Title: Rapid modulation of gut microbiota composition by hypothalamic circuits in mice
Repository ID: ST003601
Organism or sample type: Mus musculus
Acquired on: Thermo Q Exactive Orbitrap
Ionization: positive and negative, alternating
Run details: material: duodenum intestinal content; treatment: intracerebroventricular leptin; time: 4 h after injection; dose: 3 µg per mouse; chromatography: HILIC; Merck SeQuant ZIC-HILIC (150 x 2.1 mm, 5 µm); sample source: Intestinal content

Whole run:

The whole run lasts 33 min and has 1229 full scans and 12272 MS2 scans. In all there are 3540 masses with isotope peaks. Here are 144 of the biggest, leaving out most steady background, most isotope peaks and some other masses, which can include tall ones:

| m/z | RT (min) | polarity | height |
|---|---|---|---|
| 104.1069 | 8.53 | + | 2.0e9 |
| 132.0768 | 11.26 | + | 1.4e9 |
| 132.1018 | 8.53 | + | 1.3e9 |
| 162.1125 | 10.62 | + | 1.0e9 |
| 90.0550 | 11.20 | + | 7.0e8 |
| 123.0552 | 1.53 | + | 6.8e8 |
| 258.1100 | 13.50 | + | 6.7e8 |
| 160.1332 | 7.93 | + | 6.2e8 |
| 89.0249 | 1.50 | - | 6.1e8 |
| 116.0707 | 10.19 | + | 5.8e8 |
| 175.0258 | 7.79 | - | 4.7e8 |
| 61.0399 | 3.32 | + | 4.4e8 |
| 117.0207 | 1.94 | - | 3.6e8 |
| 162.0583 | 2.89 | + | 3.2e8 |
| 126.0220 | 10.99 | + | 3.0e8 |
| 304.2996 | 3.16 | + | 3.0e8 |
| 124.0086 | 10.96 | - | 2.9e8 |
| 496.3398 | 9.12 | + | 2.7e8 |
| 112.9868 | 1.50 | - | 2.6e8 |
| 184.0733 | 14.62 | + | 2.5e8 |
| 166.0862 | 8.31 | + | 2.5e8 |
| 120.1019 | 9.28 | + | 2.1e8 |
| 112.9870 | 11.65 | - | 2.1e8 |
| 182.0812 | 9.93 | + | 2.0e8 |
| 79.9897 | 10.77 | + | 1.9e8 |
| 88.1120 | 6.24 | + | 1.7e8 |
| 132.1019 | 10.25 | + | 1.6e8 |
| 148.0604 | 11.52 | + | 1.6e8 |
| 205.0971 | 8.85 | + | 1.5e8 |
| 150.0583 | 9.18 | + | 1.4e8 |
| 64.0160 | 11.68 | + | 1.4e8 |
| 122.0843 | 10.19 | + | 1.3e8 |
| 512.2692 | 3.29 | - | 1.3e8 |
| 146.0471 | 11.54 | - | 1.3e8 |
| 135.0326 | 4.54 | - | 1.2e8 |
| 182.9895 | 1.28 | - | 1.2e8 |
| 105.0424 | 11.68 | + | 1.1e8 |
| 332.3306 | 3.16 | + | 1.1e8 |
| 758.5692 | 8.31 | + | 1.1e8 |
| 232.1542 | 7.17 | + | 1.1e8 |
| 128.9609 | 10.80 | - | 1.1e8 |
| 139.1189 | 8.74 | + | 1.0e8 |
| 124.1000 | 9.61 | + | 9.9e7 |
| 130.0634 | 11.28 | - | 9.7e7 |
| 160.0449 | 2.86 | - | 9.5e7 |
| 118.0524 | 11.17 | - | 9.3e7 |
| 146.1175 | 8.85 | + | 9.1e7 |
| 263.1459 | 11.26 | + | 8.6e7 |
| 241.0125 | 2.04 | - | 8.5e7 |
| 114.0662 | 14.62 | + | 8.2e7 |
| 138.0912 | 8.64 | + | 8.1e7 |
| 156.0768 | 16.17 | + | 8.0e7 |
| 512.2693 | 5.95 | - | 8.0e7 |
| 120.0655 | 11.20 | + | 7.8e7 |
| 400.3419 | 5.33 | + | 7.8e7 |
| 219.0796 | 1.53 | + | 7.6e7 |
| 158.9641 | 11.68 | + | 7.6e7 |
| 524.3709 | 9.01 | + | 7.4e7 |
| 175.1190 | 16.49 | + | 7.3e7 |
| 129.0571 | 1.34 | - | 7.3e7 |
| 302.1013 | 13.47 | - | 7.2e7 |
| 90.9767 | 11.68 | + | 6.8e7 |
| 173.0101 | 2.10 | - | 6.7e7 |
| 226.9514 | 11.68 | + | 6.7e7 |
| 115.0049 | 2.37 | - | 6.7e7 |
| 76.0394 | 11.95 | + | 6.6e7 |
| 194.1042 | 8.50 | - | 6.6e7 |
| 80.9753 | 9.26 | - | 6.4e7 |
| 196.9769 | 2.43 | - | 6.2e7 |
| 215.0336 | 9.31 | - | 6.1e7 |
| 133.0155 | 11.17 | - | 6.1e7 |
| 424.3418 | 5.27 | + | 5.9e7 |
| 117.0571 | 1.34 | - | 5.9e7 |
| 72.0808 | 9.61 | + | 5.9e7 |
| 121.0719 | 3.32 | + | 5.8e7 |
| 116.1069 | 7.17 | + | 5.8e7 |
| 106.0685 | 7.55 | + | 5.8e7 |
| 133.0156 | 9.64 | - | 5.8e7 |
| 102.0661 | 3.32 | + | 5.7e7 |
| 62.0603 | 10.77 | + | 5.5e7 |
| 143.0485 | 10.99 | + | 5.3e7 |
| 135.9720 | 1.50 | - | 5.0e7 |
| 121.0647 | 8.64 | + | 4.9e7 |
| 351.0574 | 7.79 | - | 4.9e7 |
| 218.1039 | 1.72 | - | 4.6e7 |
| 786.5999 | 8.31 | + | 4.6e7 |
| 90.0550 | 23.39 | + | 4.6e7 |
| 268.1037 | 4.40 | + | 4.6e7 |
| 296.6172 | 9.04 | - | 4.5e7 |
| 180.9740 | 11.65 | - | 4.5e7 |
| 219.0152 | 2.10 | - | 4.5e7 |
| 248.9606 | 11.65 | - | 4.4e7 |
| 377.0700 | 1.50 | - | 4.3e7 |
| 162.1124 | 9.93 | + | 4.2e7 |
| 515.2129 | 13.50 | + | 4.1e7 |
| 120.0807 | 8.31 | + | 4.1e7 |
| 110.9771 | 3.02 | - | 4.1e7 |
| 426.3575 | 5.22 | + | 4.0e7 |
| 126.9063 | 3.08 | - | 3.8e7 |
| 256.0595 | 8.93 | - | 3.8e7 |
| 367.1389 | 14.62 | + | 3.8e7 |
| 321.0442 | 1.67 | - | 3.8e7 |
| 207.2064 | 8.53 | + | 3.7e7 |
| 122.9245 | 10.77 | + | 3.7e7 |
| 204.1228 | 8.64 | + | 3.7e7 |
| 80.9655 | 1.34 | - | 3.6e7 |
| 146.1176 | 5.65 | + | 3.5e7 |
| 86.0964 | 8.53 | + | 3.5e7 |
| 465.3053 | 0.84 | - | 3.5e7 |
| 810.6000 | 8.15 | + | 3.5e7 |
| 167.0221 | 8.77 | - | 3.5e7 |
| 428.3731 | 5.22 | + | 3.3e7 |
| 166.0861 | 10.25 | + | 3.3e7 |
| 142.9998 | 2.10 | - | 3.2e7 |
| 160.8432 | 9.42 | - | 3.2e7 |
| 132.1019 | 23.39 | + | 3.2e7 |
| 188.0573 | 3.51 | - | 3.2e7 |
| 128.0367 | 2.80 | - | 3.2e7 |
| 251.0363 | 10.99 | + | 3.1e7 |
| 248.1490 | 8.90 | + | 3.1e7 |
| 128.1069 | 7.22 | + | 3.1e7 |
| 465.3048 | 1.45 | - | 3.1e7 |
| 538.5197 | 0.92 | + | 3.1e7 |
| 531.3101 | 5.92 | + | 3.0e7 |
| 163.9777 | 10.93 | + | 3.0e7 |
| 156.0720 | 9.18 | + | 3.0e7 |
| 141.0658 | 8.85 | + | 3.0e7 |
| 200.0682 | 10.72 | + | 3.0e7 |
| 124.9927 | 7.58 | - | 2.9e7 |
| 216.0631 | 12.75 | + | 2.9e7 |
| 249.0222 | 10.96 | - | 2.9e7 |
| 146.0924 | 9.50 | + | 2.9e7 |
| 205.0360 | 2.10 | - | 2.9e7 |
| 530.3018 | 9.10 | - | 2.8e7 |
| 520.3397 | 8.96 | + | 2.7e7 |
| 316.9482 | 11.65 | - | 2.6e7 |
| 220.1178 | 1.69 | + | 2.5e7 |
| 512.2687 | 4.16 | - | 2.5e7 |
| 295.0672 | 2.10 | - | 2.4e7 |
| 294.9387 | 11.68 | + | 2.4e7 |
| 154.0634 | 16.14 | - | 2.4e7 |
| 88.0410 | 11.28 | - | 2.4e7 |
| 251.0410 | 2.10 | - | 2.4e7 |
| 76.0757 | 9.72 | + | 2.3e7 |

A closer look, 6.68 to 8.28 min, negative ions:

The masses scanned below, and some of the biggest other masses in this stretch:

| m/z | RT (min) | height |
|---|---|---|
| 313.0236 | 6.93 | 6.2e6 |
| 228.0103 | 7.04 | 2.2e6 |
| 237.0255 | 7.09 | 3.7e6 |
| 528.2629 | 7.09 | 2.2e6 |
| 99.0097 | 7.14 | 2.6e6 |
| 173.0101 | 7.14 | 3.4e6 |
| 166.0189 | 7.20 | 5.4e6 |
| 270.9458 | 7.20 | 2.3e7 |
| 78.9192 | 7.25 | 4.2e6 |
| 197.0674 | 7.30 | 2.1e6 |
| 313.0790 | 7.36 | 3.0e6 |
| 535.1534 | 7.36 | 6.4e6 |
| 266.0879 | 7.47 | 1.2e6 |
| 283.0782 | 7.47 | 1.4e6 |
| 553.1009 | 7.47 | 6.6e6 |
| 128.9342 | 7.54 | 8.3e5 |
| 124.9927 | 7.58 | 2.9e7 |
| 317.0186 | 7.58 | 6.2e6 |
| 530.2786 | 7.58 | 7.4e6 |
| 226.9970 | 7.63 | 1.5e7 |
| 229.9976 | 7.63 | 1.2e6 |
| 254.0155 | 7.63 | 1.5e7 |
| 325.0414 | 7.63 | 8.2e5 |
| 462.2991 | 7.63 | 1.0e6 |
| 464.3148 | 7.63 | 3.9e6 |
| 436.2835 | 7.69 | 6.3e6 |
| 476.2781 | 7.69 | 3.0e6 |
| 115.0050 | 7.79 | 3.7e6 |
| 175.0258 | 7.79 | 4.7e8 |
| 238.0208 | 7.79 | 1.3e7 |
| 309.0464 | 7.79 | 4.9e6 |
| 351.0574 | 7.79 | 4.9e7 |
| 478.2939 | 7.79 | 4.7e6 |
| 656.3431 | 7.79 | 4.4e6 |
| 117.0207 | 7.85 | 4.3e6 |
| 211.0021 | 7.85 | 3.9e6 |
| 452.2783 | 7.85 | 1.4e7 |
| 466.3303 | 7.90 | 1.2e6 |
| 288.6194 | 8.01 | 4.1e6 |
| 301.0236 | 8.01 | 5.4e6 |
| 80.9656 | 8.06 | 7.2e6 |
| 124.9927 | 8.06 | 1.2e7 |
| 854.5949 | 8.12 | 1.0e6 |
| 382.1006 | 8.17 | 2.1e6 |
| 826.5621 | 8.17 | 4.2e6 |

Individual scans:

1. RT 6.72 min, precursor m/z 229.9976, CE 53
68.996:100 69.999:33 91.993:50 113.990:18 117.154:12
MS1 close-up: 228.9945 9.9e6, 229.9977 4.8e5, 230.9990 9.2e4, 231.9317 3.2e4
Tentative composition C4H3F6O4-. What was isolated is the M+1 isotope of that ion.

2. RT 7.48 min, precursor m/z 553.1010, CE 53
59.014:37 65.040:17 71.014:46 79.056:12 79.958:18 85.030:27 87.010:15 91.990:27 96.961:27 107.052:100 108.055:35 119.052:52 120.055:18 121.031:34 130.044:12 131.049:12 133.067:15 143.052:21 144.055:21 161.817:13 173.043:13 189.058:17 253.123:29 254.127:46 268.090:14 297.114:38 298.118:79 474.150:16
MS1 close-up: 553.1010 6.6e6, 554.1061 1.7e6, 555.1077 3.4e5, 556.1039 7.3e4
Tentative composition C24H25O13S-.

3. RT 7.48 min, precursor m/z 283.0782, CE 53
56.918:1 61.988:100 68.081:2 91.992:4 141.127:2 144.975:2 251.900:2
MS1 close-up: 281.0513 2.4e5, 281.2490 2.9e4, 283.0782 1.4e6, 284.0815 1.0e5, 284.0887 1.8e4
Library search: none. Ranked ion formulas (unconfirmed): C8H15N2O9-, score 0.67.

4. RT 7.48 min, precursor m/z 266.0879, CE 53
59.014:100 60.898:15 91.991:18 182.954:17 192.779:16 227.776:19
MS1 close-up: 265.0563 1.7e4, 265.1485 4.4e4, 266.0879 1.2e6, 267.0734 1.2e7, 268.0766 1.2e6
Ion formula C9H16NO8-; adduct and structure open. A better scan would help confirm this.
Fragment ions: 59.014 = C2H3O2-

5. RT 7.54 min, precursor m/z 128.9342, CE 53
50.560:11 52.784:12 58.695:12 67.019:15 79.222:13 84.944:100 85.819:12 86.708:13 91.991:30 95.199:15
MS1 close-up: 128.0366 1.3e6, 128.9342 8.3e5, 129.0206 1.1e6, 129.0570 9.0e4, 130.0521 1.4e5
Likely inorganic or metal-containing ion. A better scan would help confirm this. The spectrum may be mixed.

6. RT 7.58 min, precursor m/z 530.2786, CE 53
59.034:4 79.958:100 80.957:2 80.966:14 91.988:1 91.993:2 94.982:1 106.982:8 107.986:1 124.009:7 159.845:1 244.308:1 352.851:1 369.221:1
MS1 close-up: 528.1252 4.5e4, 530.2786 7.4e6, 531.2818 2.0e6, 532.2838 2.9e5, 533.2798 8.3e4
Ion C26H44NO8S-, likely [M-H]- of C26H45NO8S; structure open. Class: Steroids and steroid derivatives.
Fragment ions: 80.966 = HO3S-

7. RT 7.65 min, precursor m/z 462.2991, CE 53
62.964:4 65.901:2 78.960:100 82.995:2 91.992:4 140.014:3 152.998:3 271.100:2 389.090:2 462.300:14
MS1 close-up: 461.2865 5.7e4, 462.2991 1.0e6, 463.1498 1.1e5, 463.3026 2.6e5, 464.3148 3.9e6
Likely the lipid LPE O-18:2 (C23H46NO6P, [M-H]-).
Fragment ions: 462.300 = precursor | 78.960 = O3P-

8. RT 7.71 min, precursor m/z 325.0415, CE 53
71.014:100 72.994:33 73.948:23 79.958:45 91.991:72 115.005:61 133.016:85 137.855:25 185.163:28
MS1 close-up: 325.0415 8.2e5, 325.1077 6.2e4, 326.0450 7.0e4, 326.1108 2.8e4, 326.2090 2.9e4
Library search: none. Formula: undetermined. Small ions: 72.994 C2HO3-, 71.014 C3H3O2-.

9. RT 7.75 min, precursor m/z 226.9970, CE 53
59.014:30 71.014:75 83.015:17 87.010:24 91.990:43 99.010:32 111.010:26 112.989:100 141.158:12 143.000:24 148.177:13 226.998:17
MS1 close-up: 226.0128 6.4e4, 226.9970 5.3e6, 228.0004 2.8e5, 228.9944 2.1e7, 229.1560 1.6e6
Reads as magnesium adduct ion (MgC8H8O4Cl-).

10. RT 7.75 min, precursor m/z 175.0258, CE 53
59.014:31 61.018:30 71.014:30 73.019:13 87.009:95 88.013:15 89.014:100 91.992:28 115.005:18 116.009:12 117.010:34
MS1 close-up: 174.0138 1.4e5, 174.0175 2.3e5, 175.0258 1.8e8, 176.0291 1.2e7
Tentative composition C6H7O6-. Some main peaks are unassigned, so the spectrum may be mixed.

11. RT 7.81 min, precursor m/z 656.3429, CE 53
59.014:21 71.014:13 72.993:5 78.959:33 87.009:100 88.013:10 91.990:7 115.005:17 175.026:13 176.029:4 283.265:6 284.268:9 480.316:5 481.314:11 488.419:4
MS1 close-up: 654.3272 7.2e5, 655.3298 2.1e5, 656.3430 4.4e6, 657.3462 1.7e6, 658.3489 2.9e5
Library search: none. Formula: undetermined. Small ions: 71.014 C3H3O2-, 59.014 C2H3O2-.

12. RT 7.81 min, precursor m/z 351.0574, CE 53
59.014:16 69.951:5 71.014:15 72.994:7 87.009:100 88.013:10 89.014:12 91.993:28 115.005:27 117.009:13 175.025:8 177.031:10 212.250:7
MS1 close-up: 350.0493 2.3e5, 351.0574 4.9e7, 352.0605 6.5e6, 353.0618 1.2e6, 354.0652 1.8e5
Tentative composition C12H15O12-.
Fragment ions: 175.025 = C6H7O6- | 87.009 = C3H3O3- | 72.994 = C2HO3- | 71.014 = C3H3O2- | 59.014 = C2H3O2-
Structure candidates for C6H8O6 [2M-H]-, most likely first: Ascorbic acid, O=C1OC(C(O)CO)C(O)=C1O 0.11 | 2-oxopropanoyl 2,3-dihydroxypropanoate, CC(=O)C(=O)OC(=O)C(O)CO 0.06 | 5-dehydro-4-deoxy-glucuronic acid, O=CC(O)C(O)CC(=O)C(=O)O 0.04 | 4,5,6-trihydroxy-2,3-dioxohexanal, O=CC(=O)C(=O)C(O)C(O)CO (in silico) 0.03 | something else 0.76

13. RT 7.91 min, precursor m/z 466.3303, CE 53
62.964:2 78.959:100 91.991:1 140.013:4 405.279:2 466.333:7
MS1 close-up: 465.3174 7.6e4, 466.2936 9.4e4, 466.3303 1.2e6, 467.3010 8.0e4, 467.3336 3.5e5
Tentatively the lipid LPE O-18:0 (C23H50NO6P, [M-H]-).
Fragment ions: 466.333 = precursor | 78.959 = O3P-

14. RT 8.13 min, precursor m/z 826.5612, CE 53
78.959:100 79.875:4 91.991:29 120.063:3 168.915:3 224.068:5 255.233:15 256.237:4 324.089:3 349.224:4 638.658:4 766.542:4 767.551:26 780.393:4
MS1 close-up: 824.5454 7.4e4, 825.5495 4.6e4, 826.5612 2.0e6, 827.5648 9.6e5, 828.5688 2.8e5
Tentative composition C45H81NO10P-. A better scan would help confirm this.
Fragment ions: 766.542 = C43H77NO8P- | 349.224 = C17H33O7- | 255.233 = C16H31O2- | 78.959 = O3P-

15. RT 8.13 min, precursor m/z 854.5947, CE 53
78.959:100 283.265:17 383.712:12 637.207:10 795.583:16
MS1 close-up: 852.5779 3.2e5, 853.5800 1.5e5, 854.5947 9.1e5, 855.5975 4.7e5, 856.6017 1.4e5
Tentative composition C47H85NO10P-. A better scan would help confirm this.
Fragment ions: 283.265 = C18H35O2- | 78.959 = O3P-

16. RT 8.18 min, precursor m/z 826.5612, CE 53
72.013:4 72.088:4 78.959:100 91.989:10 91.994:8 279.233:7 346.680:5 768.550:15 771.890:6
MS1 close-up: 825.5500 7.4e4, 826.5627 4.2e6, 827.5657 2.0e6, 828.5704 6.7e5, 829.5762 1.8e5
Tentative composition C45H81NO10P-. A better scan would help confirm this.
Fragment ions: 279.233 = C18H31O2- | 78.959 = O3P-

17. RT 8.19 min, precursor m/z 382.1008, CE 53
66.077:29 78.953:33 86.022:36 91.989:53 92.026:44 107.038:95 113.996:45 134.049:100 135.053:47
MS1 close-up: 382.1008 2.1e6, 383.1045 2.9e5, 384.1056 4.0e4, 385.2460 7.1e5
Tentative composition C14H16N5O8-.
Fragment ions: 134.049 = C7H6N2O-• | 113.996 = C4H2O4-• | 107.038 = C6H5NO-• | 92.026 = C4H2N3-

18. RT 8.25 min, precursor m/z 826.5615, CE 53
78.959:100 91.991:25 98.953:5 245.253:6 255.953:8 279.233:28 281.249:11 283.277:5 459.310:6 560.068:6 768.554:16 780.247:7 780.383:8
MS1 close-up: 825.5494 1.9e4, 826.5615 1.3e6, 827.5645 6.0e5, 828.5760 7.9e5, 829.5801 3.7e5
Tentative composition C45H81NO10P-. A better scan would help confirm this.
Fragment ions: 768.554 = C43H79NO8P- | 459.310 = C21H48O8P- | 281.249 = C18H33O2- | 279.233 = C18H31O2- | 78.959 = O3P-

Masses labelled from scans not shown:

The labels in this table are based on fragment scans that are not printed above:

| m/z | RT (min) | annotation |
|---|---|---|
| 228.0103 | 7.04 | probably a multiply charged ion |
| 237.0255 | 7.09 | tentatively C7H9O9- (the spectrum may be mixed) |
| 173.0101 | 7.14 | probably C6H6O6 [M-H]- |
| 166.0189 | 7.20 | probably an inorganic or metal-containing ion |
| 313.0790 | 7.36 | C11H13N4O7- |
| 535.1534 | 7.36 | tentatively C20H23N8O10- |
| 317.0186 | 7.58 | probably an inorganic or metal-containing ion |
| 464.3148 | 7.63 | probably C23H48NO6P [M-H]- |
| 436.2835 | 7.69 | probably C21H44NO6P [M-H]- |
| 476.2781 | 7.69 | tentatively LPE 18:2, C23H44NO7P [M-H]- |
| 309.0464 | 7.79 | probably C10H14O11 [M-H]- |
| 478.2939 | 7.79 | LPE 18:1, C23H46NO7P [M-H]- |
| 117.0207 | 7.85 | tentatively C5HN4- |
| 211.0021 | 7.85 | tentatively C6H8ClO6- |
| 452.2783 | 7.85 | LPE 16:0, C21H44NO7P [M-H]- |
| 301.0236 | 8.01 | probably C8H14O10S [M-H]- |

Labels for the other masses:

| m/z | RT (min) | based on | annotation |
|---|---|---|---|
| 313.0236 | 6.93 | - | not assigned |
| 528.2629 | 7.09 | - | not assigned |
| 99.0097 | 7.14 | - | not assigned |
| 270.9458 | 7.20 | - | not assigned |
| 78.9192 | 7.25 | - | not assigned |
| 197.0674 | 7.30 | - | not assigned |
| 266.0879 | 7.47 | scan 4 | probably C9H16NO8- |
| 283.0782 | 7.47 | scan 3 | not assigned |
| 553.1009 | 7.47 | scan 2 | tentatively C24H25O13S- |
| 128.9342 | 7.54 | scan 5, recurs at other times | probably an inorganic or metal-containing ion (perhaps background, or a peak's tail) |
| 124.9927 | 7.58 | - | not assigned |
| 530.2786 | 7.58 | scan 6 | probably C26H45NO8S [M-H]- |
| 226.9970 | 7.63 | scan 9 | probably a magnesium adduct ion |
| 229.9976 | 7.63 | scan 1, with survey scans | probably an isotope peak of 226.9970 |
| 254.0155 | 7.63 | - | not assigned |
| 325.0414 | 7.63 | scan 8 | not assigned |
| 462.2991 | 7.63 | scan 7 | likely LPE O-18:2, C23H46NO6P [M-H]- |
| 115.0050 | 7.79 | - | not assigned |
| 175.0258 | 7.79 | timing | probably [M-H]- of the molecule that gives 211.0021 (tentatively C6H8O6) |
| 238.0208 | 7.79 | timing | probably [M+NO3]- of the molecule that gives 211.0021 (tentatively C6H8O6) |
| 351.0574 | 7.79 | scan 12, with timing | probably [2M-H]- of the molecule that gives 211.0021 (tentatively C6H8O6) |
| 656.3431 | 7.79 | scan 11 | not assigned |
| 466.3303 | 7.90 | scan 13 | tentatively LPE O-18:0, C23H50NO6P [M-H]- |
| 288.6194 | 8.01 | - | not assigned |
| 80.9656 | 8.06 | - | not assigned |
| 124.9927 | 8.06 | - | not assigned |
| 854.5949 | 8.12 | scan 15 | tentatively C47H85NO10P- |
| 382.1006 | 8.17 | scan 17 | tentatively C14H16N5O8- |
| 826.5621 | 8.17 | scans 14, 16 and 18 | tentatively C45H81NO10P- |

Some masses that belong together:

- At 7.85 min, 4 masses probably come from one molecule, C6H8O6: 211.0021 [M+Cl]-, 175.0258 [M-H]-, 238.0208 [M+NO3]- and 351.0574 [2M-H]-.